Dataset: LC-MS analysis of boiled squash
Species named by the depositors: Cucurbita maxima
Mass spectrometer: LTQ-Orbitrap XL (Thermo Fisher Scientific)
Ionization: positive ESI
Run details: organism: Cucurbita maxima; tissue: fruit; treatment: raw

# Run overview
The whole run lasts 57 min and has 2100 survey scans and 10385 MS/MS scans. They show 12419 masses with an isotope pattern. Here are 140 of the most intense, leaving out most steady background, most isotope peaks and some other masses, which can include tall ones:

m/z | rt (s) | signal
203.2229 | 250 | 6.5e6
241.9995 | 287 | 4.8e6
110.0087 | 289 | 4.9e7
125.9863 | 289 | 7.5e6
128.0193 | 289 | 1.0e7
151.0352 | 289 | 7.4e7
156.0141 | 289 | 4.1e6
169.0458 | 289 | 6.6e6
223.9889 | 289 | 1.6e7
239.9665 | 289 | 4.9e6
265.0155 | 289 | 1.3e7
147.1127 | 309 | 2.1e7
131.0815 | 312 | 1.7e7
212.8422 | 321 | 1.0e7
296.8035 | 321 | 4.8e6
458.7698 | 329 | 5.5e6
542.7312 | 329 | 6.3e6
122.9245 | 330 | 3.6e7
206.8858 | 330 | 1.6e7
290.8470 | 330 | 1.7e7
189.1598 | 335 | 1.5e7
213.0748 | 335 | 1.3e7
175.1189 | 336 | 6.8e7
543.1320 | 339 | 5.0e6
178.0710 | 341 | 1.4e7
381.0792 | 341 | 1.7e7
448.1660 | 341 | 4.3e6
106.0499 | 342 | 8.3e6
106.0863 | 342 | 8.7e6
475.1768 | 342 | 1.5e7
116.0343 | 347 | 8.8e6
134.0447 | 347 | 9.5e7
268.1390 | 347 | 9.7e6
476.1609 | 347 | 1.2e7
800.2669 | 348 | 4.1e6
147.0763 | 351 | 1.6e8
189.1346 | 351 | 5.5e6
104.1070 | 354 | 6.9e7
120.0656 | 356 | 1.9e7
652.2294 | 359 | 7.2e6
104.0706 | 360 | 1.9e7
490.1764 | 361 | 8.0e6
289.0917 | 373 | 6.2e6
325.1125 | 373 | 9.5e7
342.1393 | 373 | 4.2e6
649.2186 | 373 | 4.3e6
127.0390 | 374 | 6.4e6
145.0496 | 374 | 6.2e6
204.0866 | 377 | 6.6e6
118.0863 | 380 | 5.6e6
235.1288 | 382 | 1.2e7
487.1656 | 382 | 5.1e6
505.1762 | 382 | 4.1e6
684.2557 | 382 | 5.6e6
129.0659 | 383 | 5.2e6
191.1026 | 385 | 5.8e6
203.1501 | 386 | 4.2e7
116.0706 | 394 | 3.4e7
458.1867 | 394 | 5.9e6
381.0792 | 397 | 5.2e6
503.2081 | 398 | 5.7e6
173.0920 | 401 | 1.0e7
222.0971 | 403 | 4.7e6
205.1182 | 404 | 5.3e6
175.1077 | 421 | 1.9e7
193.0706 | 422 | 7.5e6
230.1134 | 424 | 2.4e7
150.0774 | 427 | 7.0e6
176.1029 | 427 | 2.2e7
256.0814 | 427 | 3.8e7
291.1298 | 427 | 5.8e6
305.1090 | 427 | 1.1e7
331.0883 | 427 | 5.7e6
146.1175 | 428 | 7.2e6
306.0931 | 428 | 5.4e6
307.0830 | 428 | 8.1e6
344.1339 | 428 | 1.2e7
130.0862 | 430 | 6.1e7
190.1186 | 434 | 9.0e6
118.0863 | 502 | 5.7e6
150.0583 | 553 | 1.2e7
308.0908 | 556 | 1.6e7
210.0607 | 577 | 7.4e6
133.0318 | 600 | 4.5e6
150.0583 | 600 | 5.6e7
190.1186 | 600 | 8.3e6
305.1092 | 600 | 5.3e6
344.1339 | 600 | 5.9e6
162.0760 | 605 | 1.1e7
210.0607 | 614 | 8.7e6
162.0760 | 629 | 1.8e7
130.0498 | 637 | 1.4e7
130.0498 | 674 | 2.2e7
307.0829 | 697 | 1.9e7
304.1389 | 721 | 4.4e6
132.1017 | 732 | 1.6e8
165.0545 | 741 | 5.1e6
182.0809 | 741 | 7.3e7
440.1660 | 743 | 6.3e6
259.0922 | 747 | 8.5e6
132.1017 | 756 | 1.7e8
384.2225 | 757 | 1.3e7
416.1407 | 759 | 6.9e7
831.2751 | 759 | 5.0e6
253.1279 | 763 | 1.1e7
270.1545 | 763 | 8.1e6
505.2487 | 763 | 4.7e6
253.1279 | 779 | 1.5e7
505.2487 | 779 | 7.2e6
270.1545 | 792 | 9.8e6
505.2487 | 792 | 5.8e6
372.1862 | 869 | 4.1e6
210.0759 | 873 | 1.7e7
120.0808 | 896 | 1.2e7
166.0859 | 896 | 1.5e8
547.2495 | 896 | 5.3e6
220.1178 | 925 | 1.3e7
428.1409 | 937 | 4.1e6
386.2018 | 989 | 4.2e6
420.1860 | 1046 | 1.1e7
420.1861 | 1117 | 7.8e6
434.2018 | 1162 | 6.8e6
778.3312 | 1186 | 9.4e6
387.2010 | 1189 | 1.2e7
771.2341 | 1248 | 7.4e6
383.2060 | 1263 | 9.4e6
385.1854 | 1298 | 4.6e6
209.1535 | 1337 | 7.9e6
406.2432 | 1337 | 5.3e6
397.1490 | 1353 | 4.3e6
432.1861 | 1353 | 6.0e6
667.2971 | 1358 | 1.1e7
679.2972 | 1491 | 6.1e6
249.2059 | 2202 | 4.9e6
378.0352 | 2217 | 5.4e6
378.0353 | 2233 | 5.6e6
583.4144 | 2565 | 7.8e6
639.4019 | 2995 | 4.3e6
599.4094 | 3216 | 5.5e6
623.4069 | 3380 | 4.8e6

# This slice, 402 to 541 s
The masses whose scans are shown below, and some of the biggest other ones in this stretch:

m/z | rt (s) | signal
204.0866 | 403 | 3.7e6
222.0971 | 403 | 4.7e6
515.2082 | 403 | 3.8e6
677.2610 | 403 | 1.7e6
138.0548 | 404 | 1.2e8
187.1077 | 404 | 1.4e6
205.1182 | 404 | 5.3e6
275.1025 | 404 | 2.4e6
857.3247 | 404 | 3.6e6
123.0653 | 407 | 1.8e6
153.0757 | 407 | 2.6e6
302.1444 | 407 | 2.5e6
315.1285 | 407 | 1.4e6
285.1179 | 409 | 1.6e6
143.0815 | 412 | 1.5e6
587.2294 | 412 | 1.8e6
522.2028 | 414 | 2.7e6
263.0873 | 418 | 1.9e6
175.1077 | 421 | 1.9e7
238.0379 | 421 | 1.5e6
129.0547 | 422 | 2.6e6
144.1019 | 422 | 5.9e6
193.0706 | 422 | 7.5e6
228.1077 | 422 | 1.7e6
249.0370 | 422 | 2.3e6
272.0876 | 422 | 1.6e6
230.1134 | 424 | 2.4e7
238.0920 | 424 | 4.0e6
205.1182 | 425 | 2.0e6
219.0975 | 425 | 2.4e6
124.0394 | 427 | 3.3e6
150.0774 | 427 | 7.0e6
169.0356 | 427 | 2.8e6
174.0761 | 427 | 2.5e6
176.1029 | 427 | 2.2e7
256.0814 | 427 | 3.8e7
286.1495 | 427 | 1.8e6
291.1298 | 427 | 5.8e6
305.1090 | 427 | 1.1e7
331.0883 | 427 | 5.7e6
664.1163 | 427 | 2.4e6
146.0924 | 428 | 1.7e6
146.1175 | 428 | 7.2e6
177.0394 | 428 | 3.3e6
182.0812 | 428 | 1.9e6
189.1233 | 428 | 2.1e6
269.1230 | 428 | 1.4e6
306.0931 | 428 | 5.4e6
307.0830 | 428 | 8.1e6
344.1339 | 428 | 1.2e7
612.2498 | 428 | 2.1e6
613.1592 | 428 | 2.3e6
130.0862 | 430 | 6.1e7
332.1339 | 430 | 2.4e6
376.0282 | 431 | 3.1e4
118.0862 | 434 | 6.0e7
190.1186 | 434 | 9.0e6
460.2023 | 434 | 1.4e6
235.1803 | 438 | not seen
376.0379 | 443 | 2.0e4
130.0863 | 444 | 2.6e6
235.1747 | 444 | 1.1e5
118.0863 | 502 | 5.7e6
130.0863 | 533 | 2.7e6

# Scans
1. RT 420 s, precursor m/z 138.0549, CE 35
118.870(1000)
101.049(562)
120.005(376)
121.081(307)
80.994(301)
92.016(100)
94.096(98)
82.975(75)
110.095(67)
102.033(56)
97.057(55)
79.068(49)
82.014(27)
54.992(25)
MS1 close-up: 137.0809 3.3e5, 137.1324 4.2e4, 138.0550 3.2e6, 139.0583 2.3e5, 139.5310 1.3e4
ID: Ion formula probably C7H8NO2+. A better scan would help confirm this. Much of the strong signal is not assigned to this ion.

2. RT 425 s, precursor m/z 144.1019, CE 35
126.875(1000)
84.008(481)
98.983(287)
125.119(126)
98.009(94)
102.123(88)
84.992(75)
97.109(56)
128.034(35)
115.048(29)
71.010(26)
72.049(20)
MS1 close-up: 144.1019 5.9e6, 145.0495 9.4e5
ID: Ion formula probably C7H14NO2+. Much of the strong signal is not assigned to this ion.

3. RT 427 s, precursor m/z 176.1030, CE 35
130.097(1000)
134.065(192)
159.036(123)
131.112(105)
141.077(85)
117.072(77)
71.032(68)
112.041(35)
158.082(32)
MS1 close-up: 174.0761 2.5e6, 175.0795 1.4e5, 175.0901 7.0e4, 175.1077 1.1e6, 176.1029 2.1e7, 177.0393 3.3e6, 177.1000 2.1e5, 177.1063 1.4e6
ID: Ion formula probably C6H14N3O3+. The call may need more than this one scan.
Peak formulas, by exact mass:
- 130.097 = C5H12N3O+ loss of CH2O2
Ranked candidates for C6H13N3O3 [M+H]+:
- 5-Guanidino-2-hydroxypentanoic acid, N=C(N)NCCCC(O)C(=O)O, p=0.12
- not listed, p=0.88

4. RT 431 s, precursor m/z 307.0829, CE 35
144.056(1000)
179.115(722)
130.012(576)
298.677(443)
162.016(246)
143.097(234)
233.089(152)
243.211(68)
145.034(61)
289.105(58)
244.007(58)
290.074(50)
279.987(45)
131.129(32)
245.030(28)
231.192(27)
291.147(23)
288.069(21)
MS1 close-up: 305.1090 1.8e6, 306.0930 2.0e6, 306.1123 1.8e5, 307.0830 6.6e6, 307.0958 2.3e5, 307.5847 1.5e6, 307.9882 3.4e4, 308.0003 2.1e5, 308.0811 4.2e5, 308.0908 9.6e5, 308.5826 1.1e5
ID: Reads as multiply charged ion. This ion alone may not settle the call.

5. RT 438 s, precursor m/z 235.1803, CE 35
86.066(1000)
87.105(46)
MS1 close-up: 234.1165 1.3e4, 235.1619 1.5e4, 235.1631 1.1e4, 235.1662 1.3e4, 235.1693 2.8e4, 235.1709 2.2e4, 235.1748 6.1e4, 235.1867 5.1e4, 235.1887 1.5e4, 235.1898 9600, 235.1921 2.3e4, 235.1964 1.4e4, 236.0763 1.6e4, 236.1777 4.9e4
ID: Ion formula probably C14H23N2O+. Much of the strong signal is not assigned to this ion.

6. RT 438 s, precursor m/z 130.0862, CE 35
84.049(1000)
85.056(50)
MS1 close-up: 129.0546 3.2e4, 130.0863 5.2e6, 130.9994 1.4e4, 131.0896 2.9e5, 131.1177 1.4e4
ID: Ion formula probably C6H12NO2+. Much of the strong signal is not assigned to this ion.

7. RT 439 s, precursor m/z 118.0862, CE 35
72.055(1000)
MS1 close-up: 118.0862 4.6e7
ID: Ion formula probably C5H12NO2+. A better scan would help confirm this. Much of the strong signal is not assigned to this ion.

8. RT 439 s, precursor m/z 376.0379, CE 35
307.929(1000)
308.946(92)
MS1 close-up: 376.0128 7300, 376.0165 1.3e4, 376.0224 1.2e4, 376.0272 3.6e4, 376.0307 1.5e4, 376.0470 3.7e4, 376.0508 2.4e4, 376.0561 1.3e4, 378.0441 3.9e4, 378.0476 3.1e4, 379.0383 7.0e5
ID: Ion formula probably C15H17Cl3N3O2+. A better scan would help confirm this. Much of the strong signal is not assigned to this ion.

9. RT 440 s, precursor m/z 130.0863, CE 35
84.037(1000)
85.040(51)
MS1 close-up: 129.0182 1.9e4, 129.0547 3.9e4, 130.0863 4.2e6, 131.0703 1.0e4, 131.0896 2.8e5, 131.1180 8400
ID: Composition C6H12NO2+; not identified further. Much of the strong signal is not assigned to this ion.

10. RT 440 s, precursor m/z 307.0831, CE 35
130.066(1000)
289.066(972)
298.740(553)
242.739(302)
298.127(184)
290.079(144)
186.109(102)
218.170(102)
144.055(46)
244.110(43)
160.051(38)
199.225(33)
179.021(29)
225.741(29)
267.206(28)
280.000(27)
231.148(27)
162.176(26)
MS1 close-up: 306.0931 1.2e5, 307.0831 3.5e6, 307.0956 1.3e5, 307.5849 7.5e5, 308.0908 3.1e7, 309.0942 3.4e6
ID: Reads as multiply charged ion. This ion alone may not settle the call.

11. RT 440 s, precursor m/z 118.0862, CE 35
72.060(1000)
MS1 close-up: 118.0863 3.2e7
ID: Composition C5H12NO2+; not identified further. A better scan would help confirm this. Much of the strong signal is not assigned to this ion.

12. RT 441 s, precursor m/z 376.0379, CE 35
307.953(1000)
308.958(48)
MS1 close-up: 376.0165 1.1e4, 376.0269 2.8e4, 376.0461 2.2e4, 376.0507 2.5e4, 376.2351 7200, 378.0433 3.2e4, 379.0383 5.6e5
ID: Ion formula probably C15H17Cl3N3O2+. Much of the strong signal is not assigned to this ion.

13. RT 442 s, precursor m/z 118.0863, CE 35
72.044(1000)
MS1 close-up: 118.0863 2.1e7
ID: Composition C5H12NO2+; not identified further.
Peak formulas, by exact mass:
- 72.044 = C3H6NO+ loss of C2H6O

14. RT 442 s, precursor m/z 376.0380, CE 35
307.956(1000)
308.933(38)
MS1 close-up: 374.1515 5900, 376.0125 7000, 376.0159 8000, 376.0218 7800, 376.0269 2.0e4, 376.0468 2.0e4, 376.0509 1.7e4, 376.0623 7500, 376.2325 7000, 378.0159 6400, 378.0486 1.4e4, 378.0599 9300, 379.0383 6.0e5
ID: Ion formula probably C15H17Cl3N3O2+. A better scan would help confirm this. Much of the strong signal is not assigned to this ion.

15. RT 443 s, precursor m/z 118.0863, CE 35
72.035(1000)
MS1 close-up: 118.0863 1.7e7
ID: Ion formula probably C5H12NO2+. A better scan would help confirm this. Much of the strong signal is not assigned to this ion.

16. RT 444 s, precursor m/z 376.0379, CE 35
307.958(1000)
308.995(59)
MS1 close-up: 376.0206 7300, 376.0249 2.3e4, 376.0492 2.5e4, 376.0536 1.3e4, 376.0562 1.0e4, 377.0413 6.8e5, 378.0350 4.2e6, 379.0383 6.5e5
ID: Ion formula probably C15H17Cl3N3O2+. A better scan would help confirm this. Much of the strong signal is not assigned to this ion.

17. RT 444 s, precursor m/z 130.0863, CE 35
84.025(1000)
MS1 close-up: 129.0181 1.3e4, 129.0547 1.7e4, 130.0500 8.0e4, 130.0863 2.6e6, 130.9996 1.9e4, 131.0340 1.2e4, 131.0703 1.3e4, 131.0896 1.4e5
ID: Ion formula probably C6H12NO2+. A better scan would help confirm this. Much of the strong signal is not assigned to this ion.

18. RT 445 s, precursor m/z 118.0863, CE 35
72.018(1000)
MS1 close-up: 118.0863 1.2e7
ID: Ion formula probably C5H12NO2+. A better scan would help confirm this. Much of the strong signal is not assigned to this ion.

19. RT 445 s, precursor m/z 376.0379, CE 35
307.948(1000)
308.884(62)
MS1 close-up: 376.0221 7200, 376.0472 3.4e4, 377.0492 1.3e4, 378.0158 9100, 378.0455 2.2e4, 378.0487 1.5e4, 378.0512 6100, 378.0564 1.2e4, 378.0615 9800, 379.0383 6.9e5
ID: Ion formula probably C15H17Cl3N3O2+. A better scan would help confirm this. Much of the strong signal is not assigned to this ion.

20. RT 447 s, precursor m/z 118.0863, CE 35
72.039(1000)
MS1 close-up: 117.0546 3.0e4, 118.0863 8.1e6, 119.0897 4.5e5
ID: Composition C5H12NO2+; not identified further. A better scan would help confirm this. Much of the strong signal is not assigned to this ion.

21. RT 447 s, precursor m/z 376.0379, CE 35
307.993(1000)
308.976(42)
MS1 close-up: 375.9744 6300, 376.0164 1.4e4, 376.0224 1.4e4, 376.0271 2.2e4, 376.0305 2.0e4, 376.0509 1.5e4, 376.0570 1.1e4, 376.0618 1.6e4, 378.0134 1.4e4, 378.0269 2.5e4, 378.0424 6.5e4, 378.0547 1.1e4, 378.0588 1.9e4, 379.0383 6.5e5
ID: Ion formula probably C15H17Cl3N3O2+. A better scan would help confirm this. Much of the strong signal is not assigned to this ion.

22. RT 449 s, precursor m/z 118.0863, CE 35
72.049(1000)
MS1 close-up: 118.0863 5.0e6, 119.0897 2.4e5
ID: Ion formula probably C5H12NO2+. A better scan would help confirm this. Much of the strong signal is not assigned to this ion.

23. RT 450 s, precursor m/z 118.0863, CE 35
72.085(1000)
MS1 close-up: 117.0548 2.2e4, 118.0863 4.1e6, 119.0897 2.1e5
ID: Ion formula probably C5H12NO2+. A better scan would help confirm this. Much of the strong signal is not assigned to this ion.

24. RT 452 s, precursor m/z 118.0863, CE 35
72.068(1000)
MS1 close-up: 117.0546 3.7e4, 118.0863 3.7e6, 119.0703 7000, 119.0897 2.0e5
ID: Ion formula probably C5H12NO2+. A better scan would help confirm this. Much of the strong signal is not assigned to this ion.

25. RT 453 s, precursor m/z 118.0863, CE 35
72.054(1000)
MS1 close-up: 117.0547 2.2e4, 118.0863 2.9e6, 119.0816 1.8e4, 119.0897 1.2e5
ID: Ion formula probably C5H12NO2+. A better scan would help confirm this. Much of the strong signal is not assigned to this ion.

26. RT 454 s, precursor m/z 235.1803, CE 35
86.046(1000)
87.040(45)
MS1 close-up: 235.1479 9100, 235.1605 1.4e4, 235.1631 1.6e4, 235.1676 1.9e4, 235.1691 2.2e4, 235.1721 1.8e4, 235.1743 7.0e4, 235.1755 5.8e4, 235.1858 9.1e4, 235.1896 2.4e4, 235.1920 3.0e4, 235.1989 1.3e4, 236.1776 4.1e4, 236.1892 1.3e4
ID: Ion formula probably C14H23N2O+.

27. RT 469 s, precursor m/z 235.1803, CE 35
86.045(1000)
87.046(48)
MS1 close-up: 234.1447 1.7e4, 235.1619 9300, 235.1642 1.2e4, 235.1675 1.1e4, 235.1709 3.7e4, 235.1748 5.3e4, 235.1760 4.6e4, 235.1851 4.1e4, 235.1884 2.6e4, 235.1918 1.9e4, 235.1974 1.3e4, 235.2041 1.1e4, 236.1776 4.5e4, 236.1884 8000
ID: Ion formula probably C14H23N2O+. Much of the strong signal is not assigned to this ion.

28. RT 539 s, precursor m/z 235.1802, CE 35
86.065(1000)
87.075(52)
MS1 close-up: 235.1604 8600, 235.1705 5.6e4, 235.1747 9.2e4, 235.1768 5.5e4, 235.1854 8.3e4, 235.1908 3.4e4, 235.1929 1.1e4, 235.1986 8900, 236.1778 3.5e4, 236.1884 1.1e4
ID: Ion formula probably C14H23N2O+. Much of the strong signal is not assigned to this ion.

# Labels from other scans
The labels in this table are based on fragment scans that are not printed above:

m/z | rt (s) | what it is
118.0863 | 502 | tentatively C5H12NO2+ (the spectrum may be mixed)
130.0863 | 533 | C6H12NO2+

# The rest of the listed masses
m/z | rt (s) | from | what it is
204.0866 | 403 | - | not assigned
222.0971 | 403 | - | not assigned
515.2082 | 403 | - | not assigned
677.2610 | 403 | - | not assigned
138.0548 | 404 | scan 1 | tentatively C7H8NO2+ (the spectrum may be mixed)
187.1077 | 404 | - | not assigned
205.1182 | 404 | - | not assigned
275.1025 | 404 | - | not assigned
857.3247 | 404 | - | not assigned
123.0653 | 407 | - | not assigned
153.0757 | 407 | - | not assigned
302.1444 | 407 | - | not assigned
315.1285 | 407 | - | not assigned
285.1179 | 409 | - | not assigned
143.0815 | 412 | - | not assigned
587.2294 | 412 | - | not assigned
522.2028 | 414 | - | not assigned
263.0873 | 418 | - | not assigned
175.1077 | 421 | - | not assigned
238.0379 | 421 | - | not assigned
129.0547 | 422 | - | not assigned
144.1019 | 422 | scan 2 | tentatively C7H14NO2+ (the spectrum may be mixed)
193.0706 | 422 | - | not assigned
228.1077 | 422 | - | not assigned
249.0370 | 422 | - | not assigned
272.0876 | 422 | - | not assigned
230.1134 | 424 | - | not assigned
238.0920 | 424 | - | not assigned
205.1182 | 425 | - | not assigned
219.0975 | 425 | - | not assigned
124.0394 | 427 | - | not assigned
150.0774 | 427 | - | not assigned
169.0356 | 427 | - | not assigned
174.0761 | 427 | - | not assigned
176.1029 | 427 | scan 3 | tentatively C6H14N3O3+
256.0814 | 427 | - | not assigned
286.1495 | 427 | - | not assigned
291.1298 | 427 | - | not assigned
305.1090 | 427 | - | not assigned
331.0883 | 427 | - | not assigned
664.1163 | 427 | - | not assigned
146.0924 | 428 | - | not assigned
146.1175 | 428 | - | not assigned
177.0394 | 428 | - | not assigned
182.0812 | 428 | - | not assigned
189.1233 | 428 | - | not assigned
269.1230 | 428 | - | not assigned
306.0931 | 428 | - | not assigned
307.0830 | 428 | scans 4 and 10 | probably a multiply charged ion
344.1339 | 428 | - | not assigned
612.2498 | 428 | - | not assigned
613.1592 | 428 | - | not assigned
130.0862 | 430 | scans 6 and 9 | tentatively C6H12NO2+ (the spectrum may be mixed)
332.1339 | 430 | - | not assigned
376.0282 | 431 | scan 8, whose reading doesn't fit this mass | not assigned
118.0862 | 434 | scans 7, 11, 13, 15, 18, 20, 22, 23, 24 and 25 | tentatively C5H12NO2+ (the spectrum may be mixed)
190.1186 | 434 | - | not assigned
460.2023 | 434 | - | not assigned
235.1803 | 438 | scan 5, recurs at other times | tentatively C14H23N2O+ (the spectrum may be mixed) (not in the survey scan, so doubtful) (perhaps background, or a peak's tail)
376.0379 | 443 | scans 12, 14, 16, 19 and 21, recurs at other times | tentatively C15H17Cl3N3O2+ (the spectrum may be mixed) (perhaps background, or a peak's tail)
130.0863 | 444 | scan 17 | tentatively C6H12NO2+ (the spectrum may be mixed)
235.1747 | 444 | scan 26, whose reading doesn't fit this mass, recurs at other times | not assigned (perhaps background, or a peak's tail)